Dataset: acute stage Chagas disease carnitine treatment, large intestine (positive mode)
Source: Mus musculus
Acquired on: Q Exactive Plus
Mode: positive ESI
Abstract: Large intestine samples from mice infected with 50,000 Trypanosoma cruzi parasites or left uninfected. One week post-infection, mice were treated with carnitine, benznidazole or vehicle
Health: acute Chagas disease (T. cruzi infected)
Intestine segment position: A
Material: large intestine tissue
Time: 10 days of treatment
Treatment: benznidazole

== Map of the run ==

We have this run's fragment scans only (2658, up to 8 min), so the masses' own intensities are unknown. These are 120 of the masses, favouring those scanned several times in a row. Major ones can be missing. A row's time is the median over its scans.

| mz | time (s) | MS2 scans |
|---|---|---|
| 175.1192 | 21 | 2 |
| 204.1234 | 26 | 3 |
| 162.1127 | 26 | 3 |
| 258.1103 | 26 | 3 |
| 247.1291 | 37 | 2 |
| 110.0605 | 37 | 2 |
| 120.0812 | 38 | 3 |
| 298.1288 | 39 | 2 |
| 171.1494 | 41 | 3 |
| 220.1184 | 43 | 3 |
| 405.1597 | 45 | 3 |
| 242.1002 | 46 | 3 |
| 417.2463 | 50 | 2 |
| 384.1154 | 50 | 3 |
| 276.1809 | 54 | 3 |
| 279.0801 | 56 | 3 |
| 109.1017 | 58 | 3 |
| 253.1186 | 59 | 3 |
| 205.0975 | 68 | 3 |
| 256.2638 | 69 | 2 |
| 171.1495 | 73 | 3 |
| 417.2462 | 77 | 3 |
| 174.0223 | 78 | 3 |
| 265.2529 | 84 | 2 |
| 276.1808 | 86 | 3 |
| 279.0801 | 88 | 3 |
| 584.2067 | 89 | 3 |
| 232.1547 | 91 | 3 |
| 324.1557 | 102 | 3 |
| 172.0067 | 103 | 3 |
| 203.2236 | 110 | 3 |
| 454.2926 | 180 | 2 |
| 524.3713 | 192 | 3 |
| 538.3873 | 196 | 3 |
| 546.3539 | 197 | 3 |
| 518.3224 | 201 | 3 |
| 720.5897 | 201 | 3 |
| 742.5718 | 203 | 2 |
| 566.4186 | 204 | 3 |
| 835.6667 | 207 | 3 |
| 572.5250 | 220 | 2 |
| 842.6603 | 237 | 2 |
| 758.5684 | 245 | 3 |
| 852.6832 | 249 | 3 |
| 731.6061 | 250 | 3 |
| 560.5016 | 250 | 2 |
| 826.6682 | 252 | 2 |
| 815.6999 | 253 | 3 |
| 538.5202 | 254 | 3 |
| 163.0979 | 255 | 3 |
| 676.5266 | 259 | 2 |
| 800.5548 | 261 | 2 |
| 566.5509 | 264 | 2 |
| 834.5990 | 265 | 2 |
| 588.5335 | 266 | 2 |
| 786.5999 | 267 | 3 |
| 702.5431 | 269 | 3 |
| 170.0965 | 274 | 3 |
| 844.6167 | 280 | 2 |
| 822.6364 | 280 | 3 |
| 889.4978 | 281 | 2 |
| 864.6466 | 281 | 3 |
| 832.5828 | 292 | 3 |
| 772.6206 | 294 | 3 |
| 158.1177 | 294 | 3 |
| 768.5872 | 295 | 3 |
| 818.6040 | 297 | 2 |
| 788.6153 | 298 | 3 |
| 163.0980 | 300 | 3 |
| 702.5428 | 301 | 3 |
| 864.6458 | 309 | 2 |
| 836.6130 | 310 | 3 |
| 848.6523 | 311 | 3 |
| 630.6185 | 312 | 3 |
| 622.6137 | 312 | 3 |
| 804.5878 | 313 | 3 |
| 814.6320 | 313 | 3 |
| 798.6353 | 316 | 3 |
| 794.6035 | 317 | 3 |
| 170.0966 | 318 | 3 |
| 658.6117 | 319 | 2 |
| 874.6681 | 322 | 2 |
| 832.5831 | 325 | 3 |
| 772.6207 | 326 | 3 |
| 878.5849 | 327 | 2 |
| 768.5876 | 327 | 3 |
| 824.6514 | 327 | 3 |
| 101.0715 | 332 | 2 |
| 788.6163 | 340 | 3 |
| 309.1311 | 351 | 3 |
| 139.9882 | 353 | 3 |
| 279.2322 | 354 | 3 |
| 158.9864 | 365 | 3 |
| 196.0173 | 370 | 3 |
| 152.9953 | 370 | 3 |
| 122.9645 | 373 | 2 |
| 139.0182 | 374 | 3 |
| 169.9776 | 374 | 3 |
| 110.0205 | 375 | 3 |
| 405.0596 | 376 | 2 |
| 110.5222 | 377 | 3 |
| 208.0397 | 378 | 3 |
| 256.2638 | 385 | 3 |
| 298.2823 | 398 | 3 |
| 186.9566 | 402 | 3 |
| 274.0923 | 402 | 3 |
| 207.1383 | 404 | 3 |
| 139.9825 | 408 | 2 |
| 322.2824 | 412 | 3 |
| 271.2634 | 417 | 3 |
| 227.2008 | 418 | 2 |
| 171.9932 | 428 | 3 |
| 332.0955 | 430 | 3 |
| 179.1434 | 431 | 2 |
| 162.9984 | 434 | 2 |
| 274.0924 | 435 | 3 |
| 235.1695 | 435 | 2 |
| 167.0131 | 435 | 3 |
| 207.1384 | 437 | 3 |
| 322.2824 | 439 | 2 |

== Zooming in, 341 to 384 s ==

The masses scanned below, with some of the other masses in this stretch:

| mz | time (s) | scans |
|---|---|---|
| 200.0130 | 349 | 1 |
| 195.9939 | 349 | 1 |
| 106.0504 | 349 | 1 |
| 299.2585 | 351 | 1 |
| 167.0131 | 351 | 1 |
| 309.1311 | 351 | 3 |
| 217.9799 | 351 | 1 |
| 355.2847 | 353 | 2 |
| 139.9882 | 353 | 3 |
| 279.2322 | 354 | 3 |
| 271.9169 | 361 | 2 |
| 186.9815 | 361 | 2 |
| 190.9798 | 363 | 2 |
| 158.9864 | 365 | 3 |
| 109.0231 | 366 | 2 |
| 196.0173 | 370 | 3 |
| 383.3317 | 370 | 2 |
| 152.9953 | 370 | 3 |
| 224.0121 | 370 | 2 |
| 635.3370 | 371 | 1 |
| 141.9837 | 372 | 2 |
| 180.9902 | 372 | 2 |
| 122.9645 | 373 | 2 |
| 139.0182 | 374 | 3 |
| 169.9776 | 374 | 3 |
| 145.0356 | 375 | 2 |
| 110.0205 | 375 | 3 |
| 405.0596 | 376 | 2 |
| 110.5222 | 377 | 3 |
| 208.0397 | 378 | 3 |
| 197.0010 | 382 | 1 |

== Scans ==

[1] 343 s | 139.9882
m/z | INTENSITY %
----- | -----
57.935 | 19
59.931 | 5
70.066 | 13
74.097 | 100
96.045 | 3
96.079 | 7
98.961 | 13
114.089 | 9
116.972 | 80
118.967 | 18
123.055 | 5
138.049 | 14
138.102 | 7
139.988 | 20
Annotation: Likely inorganic or metal-containing ion. A better scan would help confirm this.

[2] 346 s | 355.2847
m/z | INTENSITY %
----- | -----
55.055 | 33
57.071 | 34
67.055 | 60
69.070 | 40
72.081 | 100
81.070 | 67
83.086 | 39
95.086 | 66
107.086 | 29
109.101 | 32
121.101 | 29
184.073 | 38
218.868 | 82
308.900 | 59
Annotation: By mass alone: 121.101 C9H13+, 109.101 C8H13+, 107.086 C8H11+, 95.086 C7H11+, 83.086 C6H11+, 81.070 C6H9+, 72.081 C4H10N+, 69.070 C5H9+, 67.055 C5H7+, 57.071 C4H9+, 55.055 C4H7+.

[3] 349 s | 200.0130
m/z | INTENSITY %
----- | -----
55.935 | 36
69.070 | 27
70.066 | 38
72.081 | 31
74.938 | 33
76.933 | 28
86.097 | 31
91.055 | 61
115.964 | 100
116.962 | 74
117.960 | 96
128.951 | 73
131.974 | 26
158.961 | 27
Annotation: Likely inorganic or metal-containing ion.

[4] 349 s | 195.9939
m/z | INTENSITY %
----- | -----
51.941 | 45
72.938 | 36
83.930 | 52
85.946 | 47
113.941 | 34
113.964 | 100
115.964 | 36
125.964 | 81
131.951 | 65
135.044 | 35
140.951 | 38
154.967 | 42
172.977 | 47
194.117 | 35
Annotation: Likely inorganic or metal-containing ion.

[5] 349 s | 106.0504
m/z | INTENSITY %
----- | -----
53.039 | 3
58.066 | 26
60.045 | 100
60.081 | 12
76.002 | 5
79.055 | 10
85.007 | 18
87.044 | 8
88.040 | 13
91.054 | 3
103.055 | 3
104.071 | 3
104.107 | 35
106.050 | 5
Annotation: Tentatively SERINE, NC(CO)C(=O)O (C3H7NO3, [M+H]+).
Chance of each structure for C3H7NO3 [M+H]+:
60% SERINE, NC(CO)C(=O)O
40% none of these
Fragment ions:
106.050 C3H8NO3+ precursor
88.040 C3H6NO2+ (loss of H2O)
76.002 CH2NO3+ (loss of C2H6)
60.045 C2H6NO+ (loss of CH2O2)

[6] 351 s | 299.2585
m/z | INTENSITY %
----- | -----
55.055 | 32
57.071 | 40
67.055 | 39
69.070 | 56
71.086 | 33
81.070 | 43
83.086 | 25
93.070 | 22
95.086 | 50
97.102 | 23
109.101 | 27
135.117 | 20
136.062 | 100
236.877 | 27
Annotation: Ion formula C18H35O3+; adduct and structure open. Likely class: Fatty Acyls.
Fragment ions:
135.117 C10H15+
109.101 C8H13+
97.102 C7H13+
95.086 C7H11+
93.070 C7H9+
83.086 C6H11+
81.070 C6H9+
71.086 C5H11+
69.070 C5H9+
67.055 C5H7+
57.071 C4H9+
55.055 C4H7+

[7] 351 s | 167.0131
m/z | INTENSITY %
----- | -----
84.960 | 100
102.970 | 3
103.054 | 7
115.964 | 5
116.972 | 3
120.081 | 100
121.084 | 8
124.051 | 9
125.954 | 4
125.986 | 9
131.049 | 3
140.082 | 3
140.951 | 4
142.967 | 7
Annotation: Likely inorganic or metal-containing ion. A better scan would help confirm this.

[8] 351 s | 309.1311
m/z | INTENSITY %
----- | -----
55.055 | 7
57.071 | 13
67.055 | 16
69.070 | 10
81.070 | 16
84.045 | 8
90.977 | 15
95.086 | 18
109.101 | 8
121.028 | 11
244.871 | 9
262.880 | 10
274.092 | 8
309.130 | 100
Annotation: Tentative composition C11H21N2O8+. The call may need more than this one scan.
Chance of each structure for C11H20N2O8 [M+H]+:
26% NC(=O)CCC(NCC(=O)C(O)C(O)C(O)CO)C(=O)O
74% none of these
Fragment ions:
309.130 C11H21N2O8+ precursor
274.092 C11H16NO7+ (loss of H2O + NH3)
121.028 C7H5O2+
109.101 C8H13+
95.086 C7H11+
84.045 C4H6NO+
81.070 C6H9+
69.070 C5H9+
67.055 C5H7+
57.071 C4H9+
55.055 C4H7+

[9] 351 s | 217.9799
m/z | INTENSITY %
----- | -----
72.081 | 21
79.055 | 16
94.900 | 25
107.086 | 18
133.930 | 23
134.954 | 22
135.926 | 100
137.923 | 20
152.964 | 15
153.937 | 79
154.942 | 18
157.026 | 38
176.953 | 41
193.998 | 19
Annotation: Unknown.

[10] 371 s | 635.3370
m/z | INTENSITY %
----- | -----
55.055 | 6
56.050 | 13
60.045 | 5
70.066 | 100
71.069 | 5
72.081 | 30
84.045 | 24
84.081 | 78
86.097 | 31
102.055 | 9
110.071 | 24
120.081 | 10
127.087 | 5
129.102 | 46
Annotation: By mass alone: 120.081 C8H10N+, 110.071 C5H8N3+, 102.055 C4H8NO2+, 86.097 C5H12N+, 84.081 C5H10N+, 84.045 C4H6NO+, 72.081 C4H10N+, 70.066 C4H8N+, 60.045 C2H6NO+, 56.050 C3H6N+, 55.055 C4H7+. Often a marker: 110.071 (histidine immonium), 86.097 (leucine or isoleucine immonium), 84.081 (lysine or pipecolate immonium); isomers are possible.

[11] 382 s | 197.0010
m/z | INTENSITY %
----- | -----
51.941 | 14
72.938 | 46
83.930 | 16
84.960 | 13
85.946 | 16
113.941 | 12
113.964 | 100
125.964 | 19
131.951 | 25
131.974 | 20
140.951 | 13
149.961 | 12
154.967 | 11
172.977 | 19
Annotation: Likely inorganic or metal-containing ion.

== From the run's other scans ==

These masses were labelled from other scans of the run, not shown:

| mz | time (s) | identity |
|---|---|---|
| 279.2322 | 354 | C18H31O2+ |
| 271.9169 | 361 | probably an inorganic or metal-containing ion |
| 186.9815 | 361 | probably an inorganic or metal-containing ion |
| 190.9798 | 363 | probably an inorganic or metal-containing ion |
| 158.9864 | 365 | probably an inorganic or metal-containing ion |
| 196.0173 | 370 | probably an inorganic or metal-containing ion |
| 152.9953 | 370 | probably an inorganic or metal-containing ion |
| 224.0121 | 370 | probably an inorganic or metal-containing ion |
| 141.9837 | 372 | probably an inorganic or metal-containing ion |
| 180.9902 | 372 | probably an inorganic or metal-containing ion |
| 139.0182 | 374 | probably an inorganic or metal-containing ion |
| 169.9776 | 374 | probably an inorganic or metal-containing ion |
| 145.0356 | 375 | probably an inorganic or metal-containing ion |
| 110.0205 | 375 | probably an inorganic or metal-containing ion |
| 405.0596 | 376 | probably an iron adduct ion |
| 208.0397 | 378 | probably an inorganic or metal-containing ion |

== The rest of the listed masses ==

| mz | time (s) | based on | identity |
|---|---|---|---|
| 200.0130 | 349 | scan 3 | probably an inorganic or metal-containing ion |
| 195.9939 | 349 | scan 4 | probably an inorganic or metal-containing ion |
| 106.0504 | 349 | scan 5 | tentatively SERINE, C3H7NO3 [M+H]+ |
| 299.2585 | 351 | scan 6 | C18H35O3+ |
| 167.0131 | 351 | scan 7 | probably an inorganic or metal-containing ion |
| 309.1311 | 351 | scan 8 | tentatively C11H21N2O8+ |
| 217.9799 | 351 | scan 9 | unlabelled |
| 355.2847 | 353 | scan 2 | unlabelled |
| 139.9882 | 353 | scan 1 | probably an inorganic or metal-containing ion |
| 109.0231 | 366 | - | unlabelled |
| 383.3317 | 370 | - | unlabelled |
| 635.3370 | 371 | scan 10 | unlabelled |
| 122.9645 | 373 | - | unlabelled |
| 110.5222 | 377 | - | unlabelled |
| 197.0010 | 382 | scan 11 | probably an inorganic or metal-containing ion |